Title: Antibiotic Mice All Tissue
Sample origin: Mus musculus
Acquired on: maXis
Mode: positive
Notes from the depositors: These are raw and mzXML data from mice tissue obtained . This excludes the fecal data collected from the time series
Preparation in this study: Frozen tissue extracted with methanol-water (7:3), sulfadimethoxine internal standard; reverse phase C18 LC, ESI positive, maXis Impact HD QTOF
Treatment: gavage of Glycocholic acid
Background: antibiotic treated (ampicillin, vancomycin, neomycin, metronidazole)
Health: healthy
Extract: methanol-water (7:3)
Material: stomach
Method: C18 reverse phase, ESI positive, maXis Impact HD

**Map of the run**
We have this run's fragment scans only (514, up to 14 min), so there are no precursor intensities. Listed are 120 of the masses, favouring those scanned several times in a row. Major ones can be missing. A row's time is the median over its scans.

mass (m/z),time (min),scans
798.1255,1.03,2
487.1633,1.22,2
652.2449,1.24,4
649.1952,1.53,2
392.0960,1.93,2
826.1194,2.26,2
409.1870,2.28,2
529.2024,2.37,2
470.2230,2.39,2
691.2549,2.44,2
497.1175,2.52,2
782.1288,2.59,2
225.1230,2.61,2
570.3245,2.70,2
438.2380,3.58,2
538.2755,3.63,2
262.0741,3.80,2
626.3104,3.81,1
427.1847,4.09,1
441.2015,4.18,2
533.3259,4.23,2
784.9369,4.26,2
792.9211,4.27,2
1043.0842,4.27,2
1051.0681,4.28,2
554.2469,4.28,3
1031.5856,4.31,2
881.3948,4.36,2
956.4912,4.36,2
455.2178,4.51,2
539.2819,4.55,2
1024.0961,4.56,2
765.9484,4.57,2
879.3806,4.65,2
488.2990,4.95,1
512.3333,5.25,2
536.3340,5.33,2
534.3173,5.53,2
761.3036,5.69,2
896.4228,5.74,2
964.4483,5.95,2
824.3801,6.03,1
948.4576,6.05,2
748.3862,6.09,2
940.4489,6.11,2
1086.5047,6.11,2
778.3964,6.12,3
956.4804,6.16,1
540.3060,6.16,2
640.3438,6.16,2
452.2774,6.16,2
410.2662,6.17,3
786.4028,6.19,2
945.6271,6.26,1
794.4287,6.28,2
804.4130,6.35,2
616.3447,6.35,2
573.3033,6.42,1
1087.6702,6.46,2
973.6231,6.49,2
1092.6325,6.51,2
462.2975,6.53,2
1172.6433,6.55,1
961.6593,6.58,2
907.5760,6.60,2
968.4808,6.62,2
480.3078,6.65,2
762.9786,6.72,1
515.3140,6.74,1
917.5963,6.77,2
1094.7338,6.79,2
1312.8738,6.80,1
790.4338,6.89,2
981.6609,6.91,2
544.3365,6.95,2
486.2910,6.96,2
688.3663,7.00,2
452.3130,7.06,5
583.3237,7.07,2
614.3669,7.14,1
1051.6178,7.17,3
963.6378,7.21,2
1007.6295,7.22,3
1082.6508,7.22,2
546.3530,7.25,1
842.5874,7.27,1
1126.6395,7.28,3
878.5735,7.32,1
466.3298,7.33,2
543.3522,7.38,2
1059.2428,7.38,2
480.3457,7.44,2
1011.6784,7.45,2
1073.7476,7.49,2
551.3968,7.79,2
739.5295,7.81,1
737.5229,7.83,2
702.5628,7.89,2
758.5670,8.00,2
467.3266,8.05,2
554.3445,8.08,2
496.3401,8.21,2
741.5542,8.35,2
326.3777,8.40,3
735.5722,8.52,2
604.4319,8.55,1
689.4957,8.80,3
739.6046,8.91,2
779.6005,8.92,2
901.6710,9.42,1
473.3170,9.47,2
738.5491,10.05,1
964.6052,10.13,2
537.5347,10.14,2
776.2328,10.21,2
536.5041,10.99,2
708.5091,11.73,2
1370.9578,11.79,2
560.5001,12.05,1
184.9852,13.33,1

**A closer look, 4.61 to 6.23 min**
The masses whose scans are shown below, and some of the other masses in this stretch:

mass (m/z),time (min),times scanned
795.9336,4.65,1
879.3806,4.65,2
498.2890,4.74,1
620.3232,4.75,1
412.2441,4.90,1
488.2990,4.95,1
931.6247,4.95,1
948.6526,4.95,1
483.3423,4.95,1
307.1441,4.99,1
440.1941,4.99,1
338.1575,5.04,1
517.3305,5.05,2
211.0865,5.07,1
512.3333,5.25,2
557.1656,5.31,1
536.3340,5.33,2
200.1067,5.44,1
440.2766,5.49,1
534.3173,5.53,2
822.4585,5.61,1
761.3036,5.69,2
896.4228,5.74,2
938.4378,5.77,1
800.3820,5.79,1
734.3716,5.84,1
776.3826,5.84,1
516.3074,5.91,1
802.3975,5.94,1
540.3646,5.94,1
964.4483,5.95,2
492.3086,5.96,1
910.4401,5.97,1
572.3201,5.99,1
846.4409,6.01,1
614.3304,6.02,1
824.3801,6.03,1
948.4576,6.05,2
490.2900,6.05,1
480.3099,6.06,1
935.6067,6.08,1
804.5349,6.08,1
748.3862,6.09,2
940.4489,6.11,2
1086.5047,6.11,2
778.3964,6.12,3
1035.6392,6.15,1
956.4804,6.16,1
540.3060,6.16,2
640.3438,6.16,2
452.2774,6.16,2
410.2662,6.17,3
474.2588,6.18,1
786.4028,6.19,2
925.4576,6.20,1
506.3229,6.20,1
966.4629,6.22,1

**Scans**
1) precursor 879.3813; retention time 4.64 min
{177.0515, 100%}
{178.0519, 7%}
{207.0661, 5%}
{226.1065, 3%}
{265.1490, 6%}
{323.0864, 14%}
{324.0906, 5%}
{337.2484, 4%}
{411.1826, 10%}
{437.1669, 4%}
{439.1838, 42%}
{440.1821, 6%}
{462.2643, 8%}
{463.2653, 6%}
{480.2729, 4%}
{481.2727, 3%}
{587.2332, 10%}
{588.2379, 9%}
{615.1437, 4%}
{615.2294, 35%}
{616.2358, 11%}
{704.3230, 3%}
C48H55N4O12+; most likely C48H54N4O12 as [M+H]+. No structure assigned.
Fragment ions: 616.2358 = C31H38NO12+ | 588.2379 = C37H34NO6+ | 587.2332 = C28H35N4O10+ | 439.1838 = C24H27N2O6+ | 337.2484 = C19H33N2O3+ | 265.1490 = C9H21N4O5+ | 207.0661 = C12H7N4+

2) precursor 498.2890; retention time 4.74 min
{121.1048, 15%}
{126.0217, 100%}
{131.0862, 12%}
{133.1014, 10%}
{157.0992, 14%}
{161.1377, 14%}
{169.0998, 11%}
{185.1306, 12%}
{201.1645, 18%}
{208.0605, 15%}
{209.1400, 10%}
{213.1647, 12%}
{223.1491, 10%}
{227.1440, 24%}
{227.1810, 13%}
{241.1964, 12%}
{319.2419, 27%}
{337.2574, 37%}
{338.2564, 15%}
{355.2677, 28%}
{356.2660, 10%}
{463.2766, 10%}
Composition C26H44NO6S+; not identified further.
Fragment ions: 337.2574 = C17H37O6+ (loss of C9H7NS) | 319.2419 = C24H31+ | 227.1810 = C14H27S+ | 209.1400 = C12H19NO2+• | 208.0605 = C10H10NO4+ | 169.0998 = C13H13+ | 133.1014 = C10H13+ | 126.0217 = C2H8NO3S+

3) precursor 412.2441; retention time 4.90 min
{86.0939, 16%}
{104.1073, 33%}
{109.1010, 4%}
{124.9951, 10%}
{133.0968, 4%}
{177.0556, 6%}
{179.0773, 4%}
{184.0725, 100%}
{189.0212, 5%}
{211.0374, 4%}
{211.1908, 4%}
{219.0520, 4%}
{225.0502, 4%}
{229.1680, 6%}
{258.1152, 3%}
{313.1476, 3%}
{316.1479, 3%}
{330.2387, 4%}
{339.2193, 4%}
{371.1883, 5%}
[M+H]+ of LPC 10:0, C18H38NO7P (rule-based lipid annotation).
Fragment ions: 184.0725 = C5H15NO4P+ | 109.1010 = C8H13+ | 104.1073 = C5H14NO+

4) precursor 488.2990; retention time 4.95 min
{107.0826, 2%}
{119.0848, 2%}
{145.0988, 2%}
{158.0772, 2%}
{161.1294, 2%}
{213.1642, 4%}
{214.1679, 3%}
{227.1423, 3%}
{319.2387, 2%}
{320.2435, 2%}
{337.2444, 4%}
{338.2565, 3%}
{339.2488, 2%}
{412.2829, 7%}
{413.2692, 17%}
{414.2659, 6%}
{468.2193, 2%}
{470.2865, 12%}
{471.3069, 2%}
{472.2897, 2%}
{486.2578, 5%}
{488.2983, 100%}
[M+Na]+ of C26H43NO6: glycocholic acid, CC(CCC(=O)NCC(=O)O)C1CCC2C3C(O)CC4CC(O)CCC4(C)C3CC(O)C12C, or an isomer much like it.
Fragment ions: 488.2983 = C26H43NNaO6+ precursor | 470.2865 = C26H41NNaO5+ (loss of H2O) | 413.2692 = C26H37O4+ | 339.2488 = C18H36NaO4+ (loss of C8H7NO2) | 338.2565 = C22H35NaO+• | 320.2435 = C16H34NO5+ (loss of C10H9NaO) | 227.1423 = C16H19O+ | 213.1642 = C16H21+ | 119.0848 = C9H11+
Ranked candidates for C26H43NO6 [M+Na]+: glycocholic acid, CC(CCC(=O)NCC(=O)O)C1CCC2C3C(O)CC4CC(O)CCC4(C)C3CC(O)C12C 20% | glycohyocholic acid, CC(CCC(=O)NCC(=O)O)C1CCC2C3C(O)C(O)C4CC(O)CCC4(C)C3CCC12C 8% | CC(CCC(=O)NCC(=O)O)C1CCC2C3(O)CCC4CC(O)CCC4(C)C3CC(O)C12C 8% | CC(CCC(=O)NCC(=O)O)C1CCC2C3CC(O)C4CC(O)CCC4(C)C3CC(O)C12C 3% | something else 61%

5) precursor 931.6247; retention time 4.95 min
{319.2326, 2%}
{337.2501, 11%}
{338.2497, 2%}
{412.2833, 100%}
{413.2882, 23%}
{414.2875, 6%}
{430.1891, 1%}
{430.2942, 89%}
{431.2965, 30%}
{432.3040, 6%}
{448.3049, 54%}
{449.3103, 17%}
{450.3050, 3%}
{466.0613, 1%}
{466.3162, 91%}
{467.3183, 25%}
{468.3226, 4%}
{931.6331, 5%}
Elutes with scan 4, and the two masses fit one molecule, C26H43NO6, as [M+Na]+ there and [2M+H]+ here. That would make the ion C52H87N2O12+.
Fragment ions: 931.6331 = C52H87N2O12+ precursor | 466.3162 = C26H44NO6+ | 448.3049 = C26H42NO5+ | 430.2942 = C26H40NO4+ | 412.2833 = C26H38NO3+ | 337.2501 = C24H33O+

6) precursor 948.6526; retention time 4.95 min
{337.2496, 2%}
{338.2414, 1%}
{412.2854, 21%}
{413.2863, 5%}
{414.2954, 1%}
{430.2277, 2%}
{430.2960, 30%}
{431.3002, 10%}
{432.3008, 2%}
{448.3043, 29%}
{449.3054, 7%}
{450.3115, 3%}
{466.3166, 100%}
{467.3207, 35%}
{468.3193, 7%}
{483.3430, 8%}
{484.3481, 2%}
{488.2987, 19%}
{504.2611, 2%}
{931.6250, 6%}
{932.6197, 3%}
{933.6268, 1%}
Tentatively glycocholic acid, CC(CCC(=O)NCC(=O)O)C1CCC2C3C(O)CC4CC(O)CCC4(C)C3CC(O)C12C (C26H43NO6, [2M+NH4]+). Another ion of the same compound would help confirm this.
Fragment ions: 931.6250 = C52H87N2O12+ (loss of NH3) | 488.2987 = C28H42NO6+ | 466.3166 = C26H44NO6+ | 448.3043 = C26H42NO5+ | 430.2960 = C26H40NO4+ | 412.2854 = C26H38NO3+

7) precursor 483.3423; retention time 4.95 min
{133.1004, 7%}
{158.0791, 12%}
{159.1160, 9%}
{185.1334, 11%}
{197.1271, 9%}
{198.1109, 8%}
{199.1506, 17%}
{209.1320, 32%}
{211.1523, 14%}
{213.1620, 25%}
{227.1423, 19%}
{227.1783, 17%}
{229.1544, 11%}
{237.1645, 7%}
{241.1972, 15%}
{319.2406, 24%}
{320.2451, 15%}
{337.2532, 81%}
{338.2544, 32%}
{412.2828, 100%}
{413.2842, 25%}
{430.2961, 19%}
Appears at about the same time as scan 4, and the two masses fit one molecule, C26H43NO6, as [M+Na]+ there and [M+NH4]+ here. Formula C26H43NO6, ion [M+NH4]+. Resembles glycocholic acid (OC1CC2C(C(O)CC3CC(O)CCC32C)C2CCC(C(C)CCC(=O)NCC(=O)O)C12C) but not peak for peak; possibly an isomer.
Fragment ions: 430.2961 = C26H40NO4+ (loss of 2 H2O + NH3) | 412.2828 = C26H38NO3+ | 337.2532 = C24H33O+ | 320.2451 = C19H32N2O2+• | 319.2406 = C24H31+ | 237.1645 = C18H21+ | 229.1544 = C11H21N2O3+ | 227.1783 = C17H23+ | 227.1423 = C16H19O+ | 209.1320 = C16H17+ | 159.1160 = C12H15+ | 133.1004 = C10H13+

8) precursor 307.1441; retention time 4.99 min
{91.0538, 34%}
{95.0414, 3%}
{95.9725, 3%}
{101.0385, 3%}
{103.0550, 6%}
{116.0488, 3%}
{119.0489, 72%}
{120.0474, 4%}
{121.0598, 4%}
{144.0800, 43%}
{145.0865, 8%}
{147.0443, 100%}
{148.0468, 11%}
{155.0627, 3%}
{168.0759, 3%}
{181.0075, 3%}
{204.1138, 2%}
Tentatively O=C(C=Cc1ccc(O)cc1)NCCc1c[nH]c2ccccc12 (C19H18N2O2, [M+H]+).
Fragment ions: 147.0443 = C9H7O2+ (loss of C10H12N2) | 144.0800 = C10H10N+ (loss of C9H9NO2) | 119.0489 = C8H7O+ (loss of C11H12N2O) | 91.0538 = C7H7+
Ranked candidates for C19H18N2O2 [M+H]+: O=C(C=Cc1ccc(O)cc1)NCCc1c[nH]c2ccccc12 55% | O=C(C=Cc1ccc(O)cc1)NCCc1cc2ccccc2[nH]1 3% | something else 42%

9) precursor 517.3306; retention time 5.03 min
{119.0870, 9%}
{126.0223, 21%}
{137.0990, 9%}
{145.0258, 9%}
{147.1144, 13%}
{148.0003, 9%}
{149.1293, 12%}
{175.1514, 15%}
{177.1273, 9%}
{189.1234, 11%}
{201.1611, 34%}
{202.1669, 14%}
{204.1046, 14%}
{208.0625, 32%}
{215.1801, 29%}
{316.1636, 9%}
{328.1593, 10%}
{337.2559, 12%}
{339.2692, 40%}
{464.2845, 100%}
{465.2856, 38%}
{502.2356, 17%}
Composition C26H49N2O6S+; not identified further.

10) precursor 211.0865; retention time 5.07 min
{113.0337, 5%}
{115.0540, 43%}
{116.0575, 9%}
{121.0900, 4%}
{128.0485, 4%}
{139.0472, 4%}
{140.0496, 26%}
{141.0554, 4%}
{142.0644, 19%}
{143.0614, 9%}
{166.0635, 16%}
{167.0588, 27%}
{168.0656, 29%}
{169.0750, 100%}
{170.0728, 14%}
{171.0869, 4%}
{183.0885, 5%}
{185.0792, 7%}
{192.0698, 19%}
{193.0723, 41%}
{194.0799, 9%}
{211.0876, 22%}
Precursor loses C2H2O to 169.0750. Low-mass fragments fit 142.0644 C10H8N+, 115.0540 C9H7+.

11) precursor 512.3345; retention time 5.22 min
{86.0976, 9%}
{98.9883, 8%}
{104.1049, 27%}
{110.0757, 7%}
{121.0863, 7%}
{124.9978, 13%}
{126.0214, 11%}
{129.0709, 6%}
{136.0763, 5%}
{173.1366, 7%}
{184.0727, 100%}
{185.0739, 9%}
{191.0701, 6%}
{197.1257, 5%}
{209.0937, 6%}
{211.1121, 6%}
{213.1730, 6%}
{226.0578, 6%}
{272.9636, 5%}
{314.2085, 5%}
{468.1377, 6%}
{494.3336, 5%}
C24H51NO8P+; most likely C24H50NO8P as [M+H]+. No structure assigned.
Fragment ions: 314.2085 = C13H33NO5P+ (loss of C11H18O3) | 211.1121 = C15H15O+ | 209.0937 = C8H18O4P+ | 191.0701 = C11H11O3+ | 184.0727 = C5H15NO4P+ | 136.0763 = C8H10NO+ | 121.0863 = C5H13O3+

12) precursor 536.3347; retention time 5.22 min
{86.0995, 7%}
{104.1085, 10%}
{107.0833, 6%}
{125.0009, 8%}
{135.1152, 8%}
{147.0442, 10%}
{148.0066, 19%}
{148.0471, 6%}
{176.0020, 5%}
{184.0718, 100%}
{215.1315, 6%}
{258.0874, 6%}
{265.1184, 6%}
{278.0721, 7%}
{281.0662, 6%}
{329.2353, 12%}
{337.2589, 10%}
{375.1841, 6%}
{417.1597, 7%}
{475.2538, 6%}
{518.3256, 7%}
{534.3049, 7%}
Tentative composition C26H51NO8P+.
Fragment ions: 518.3256 = C26H49NO7P+ (loss of H2O) | 265.1184 = C11H22O5P+ | 258.0874 = C11H17NO4P+ | 147.0442 = C9H7O2+

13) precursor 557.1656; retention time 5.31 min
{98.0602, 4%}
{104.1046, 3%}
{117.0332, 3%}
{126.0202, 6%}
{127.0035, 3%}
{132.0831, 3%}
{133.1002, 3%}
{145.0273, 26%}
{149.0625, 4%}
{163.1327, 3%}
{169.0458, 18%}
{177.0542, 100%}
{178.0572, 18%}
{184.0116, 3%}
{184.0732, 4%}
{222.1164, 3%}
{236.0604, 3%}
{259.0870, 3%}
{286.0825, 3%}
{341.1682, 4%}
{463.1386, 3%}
Composition C28H29O12+; not identified further.
Fragment ions: 177.0542 = C10H9O3+ | 145.0273 = C9H5O2+

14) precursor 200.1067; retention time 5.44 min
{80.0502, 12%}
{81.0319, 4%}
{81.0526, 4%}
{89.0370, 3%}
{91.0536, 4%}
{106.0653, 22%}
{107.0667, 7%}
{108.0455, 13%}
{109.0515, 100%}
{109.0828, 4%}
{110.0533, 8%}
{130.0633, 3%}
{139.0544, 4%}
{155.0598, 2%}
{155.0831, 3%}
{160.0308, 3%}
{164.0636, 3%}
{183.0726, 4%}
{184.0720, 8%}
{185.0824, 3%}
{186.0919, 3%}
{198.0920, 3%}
C13H14NO+; most likely C13H13NO as [M+H]+. No structure assigned. A better scan would help confirm this.
Fragment ions: 109.0515 = C6H7NO+• | 106.0653 = C7H8N+ (loss of C6H6O) | 80.0502 = C5H6N+ (loss of C8H8O)

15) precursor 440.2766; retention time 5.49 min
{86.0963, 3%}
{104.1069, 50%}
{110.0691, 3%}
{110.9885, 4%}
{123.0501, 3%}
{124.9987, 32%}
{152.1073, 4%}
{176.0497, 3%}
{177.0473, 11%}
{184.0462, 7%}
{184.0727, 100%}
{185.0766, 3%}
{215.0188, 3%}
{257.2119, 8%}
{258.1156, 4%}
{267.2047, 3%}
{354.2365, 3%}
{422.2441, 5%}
lysophosphatidylcholine; LPC 12:0; C20H42NO7P; [M+H]+.
Fragment ions: 257.2119 = C15H29O3+ (loss of C5H14NO4P) | 184.0727 = C5H15NO4P+ | 124.9987 = C2H6O4P+ | 104.1069 = C5H14NO+

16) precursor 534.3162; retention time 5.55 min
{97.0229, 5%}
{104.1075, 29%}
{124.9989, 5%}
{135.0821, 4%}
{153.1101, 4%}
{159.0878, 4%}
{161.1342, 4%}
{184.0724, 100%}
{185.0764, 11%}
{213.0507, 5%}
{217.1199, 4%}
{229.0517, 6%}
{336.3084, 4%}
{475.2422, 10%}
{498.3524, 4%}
Tentative composition C26H49NO8P+.
Fragment ions: 475.2422 = C23H40O8P+ (loss of C3H9N) | 213.0507 = C6H14O6P+ | 184.0724 = C5H15NO4P+ | 124.9989 = C2H6O4P+ | 104.1075 = C5H14NO+

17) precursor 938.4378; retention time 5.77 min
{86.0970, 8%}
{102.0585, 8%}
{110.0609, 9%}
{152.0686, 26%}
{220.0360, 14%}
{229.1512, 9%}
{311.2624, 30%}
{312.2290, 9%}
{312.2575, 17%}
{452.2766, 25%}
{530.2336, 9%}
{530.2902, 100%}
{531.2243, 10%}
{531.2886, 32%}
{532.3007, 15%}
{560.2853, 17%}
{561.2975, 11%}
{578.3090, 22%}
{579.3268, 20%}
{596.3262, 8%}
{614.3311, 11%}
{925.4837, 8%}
Precursor loses C12H20O10 to 614.3311. Low-mass fragments fit 86.0970 C5H12N+.

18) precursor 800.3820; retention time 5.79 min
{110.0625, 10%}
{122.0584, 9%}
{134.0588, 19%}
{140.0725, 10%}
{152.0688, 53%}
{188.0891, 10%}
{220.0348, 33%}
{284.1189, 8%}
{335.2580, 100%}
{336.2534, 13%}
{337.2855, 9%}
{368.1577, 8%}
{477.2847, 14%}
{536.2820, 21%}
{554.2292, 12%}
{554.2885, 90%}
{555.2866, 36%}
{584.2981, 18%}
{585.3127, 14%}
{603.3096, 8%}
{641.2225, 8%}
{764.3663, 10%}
Unassigned.

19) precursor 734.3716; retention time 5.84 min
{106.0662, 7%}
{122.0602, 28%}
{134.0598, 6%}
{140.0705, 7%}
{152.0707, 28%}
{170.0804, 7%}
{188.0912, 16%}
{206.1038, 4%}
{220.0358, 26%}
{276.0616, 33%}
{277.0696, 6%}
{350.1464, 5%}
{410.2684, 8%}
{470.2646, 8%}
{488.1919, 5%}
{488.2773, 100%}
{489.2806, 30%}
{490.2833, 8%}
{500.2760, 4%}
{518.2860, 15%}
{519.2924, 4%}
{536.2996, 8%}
Low-mass fragments fit 152.0707 C8H10NO2+, 140.0705 C7H10NO2+, 122.0602 C7H8NO+.

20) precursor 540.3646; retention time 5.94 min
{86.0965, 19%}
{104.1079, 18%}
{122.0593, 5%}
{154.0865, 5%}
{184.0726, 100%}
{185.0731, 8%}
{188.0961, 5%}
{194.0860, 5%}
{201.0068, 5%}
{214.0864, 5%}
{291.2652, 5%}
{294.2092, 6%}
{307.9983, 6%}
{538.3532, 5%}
Composition C26H55NO8P+; not identified further.
Fragment ions: 214.0864 = C13H12NO2+ | 184.0726 = C5H15NO4P+ | 154.0865 = C8H12NO2+ | 122.0593 = C7H8NO+ | 86.0965 = C5H12N+

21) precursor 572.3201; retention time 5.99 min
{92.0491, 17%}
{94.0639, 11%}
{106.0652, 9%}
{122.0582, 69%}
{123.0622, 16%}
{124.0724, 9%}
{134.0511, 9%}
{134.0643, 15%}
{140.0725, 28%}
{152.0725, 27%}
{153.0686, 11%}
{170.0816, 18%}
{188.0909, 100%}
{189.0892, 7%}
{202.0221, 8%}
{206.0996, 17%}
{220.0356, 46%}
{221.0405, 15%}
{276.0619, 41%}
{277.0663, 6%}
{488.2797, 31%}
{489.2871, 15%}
Low-mass fragments fit 170.0816 C8H12NO3+, 106.0652 C7H8N+, 92.0491 C6H6N+.

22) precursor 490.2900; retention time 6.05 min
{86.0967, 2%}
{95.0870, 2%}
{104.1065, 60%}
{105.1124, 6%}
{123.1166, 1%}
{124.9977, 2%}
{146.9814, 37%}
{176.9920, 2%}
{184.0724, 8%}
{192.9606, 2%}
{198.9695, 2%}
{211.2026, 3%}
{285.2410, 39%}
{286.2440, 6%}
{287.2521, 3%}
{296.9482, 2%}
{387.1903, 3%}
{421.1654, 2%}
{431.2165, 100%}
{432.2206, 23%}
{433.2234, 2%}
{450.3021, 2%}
C22H46NO7P, [M+Na]+: LPC 14:0 or an isomer (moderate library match).
Fragment ions: 431.2165 = C19H37NaO7P+ (loss of C3H9N) | 387.1903 = C17H33NaO6P+ (loss of C5H13NO) | 285.2410 = C17H33O3+ | 176.9920 = C3H7NaO5P+ | 146.9814 = C2H5NaO4P+ | 104.1065 = C5H14NO+ | 86.0967 = C5H12N+

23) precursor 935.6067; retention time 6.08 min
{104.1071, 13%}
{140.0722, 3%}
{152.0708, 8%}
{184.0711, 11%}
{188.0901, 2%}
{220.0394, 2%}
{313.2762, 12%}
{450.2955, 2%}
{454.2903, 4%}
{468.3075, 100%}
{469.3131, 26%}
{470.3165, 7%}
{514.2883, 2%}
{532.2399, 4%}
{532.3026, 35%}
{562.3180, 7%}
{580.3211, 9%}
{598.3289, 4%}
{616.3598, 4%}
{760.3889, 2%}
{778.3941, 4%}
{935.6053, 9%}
Comes out with scan 22, and the two masses fit one molecule, C22H46NO7P, as [M+Na]+ there and [2M+H]+ here. So this ion is probably C44H93N2O14P2+.
Fragment ions: 935.6053 = C44H93N2O14P2+ precursor | 454.2903 = C21H45NO7P+ | 152.0708 = C8H10NO2+ | 104.1071 = C5H14NO+

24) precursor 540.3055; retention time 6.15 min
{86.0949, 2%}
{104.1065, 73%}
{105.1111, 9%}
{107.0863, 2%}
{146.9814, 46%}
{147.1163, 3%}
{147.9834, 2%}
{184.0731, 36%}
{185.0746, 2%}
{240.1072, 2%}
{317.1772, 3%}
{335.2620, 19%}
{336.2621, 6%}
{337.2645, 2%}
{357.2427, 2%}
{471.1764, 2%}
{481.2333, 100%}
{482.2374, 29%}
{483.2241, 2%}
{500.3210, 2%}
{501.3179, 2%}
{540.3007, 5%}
Composition C26H48NNaO7P+; not identified further.
Fragment ions: 540.3007 = C26H48NNaO7P+ precursor | 481.2333 = C23H39NaO7P+ (loss of C3H9N) | 146.9814 = C2H5NaO4P+ | 104.1065 = C5H14NO+

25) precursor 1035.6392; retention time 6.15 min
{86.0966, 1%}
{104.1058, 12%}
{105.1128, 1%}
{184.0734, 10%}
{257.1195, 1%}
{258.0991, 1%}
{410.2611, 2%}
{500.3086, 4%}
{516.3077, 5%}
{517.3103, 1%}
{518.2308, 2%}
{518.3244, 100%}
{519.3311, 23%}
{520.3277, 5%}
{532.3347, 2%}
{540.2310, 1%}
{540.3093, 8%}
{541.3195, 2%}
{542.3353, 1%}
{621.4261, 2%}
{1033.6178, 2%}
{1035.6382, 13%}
Tentative composition C52H97N2O14P2+.
Fragment ions: 1035.6382 = C52H97N2O14P2+ precursor | 184.0734 = C5H15NO4P+ | 104.1058 = C5H14NO+

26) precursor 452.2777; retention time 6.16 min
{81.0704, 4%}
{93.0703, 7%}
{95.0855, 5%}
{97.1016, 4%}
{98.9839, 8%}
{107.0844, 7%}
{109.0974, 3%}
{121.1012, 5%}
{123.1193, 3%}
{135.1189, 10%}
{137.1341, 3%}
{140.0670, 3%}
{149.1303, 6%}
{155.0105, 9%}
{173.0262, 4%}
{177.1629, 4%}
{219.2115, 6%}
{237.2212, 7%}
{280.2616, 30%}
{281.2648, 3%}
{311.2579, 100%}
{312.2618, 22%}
Level 3: LPE 16:1 | C21H42NO7P | [M+H]+. The chain is known only by its carbons and double bonds.
Fragment ions: 311.2579 = C19H35O3+ (loss of C2H8NO4P) | 280.2616 = C18H34NO+ (loss of C3H9O6P) | 237.2212 = C16H29O+ | 155.0105 = C3H8O5P+ | 121.1012 = C9H13+ | 107.0844 = C8H11+ | 98.9839 = H4O4P+ | 95.0855 = C7H11+ | 93.0703 = C7H9+

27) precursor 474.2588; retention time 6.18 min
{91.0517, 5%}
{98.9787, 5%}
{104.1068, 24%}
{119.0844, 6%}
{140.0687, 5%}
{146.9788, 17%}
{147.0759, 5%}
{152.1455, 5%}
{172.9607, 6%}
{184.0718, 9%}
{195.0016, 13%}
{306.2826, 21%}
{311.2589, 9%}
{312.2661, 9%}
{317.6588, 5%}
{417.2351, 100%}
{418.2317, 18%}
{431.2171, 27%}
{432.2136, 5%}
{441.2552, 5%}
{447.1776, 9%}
Elutes with scan 26, and the two masses fit one molecule, C21H42NO7P, as [M+H]+ there and [M+Na]+ here. Likely the lipid LPE 16:1 (C21H42NO7P, [M+Na]+). A better scan would help confirm this.
Fragment ions: 431.2171 = C19H37NaO7P+ (loss of C2H5N) | 418.2317 = C18H38NNaO6P+ (loss of C3H4O) | 417.2351 = C19H39NaO6P+ (loss of C2H3NO) | 311.2589 = C19H35O3+ (loss of C2H7NNaO4P) | 195.0016 = C3H9NaO6P+ | 172.9607 = C3H3NaO5P+ | 140.0687 = C5H11NNaO2+ | 119.0844 = C9H11+ | 104.1068 = C5H14NO+

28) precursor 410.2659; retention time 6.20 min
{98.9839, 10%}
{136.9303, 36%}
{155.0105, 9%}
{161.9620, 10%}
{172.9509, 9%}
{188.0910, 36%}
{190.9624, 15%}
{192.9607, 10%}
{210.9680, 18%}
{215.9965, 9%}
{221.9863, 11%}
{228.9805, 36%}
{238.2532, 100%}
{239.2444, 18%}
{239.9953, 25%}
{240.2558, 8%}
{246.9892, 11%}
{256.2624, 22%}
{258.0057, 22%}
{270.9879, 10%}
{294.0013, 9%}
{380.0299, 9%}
Composition C19H41NO6P+; not identified further. A better scan would help confirm this.

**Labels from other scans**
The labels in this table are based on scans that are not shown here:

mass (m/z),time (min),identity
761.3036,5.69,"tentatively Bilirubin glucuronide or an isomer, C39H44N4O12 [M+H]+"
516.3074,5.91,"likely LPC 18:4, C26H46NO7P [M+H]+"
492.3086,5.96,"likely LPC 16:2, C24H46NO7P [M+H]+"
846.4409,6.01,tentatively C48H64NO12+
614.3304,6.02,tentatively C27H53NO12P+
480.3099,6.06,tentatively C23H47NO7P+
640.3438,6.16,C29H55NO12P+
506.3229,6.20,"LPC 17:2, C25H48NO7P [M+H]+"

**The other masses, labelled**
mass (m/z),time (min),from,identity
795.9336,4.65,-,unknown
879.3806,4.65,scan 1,probably C48H54N4O12 [M+H]+
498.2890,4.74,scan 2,C26H44NO6S+
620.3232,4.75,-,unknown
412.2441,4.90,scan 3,"LPC 10:0, C18H38NO7P [M+H]+"
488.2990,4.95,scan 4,"glycocholic acid or an isomer, C26H43NO6 [M+Na]+"
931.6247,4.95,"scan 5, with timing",probably [2M+H]+ of the molecule that gives 488.2990 (glycocholic acid or an isomer)
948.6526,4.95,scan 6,"tentatively glycocholic acid, C26H43NO6 [2M+NH4]+"
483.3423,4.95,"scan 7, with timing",probably [M+NH4]+ of the molecule that gives 488.2990 (glycocholic acid or an isomer)
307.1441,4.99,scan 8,"tentatively O=C(C=Cc1ccc(O)cc1)NCCc1c[nH]c2ccccc12, C19H18N2O2 [M+H]+"
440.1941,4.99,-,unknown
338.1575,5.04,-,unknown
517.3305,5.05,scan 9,probably C26H49N2O6S+
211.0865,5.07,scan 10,unknown
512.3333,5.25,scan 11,probably C24H50NO8P [M+H]+
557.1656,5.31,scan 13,C28H29O12+
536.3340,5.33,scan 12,tentatively C26H51NO8P+
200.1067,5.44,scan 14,probably C13H13NO [M+H]+
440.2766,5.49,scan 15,"LPC 12:0, C20H42NO7P [M+H]+"
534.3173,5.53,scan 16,tentatively C26H49NO8P+
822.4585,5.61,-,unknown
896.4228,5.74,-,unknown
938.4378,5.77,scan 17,unknown
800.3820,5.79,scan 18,unknown
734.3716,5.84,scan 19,unknown
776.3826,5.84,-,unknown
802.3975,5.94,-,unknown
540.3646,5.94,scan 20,C26H55NO8P+
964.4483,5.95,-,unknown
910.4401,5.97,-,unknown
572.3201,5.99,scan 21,unknown
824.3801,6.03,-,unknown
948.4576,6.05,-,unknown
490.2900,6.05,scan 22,"tentatively LPC 14:0 or an isomer, C22H46NO7P [M+Na]+"
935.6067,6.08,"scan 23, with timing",probably [2M+H]+ of the molecule that gives 490.2900 (tentatively LPC 14:0 or an isomer)
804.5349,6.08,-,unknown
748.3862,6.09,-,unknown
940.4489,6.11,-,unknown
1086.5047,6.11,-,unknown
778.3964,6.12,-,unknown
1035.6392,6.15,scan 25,tentatively C52H97N2O14P2+
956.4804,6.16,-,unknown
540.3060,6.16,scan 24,C26H48NNaO7P+
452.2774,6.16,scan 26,"LPE 16:1, C21H42NO7P [M+H]+"
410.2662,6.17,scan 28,probably C19H41NO6P+
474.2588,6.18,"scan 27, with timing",probably [M+Na]+ of the molecule that gives 452.2774 (LPE 16:1)
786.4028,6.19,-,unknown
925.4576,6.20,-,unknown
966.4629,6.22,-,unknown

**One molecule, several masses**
- At 4.95 min, 3 masses probably come from one molecule, glycocholic acid or an isomer (C26H43NO6): 488.2990 [M+Na]+, 483.3423 [M+NH4]+ and 931.6247 [2M+H]+.
- At 6.05 min, 2 masses probably come from one molecule, tentatively LPC 14:0 or an isomer (C22H46NO7P): 490.2900 [M+Na]+ and 935.6067 [2M+H]+.
- At 6.16 min, 2 masses probably come from one molecule, LPE 16:1 (C21H42NO7P): 452.2774 [M+H]+ and 474.2588 [M+Na]+.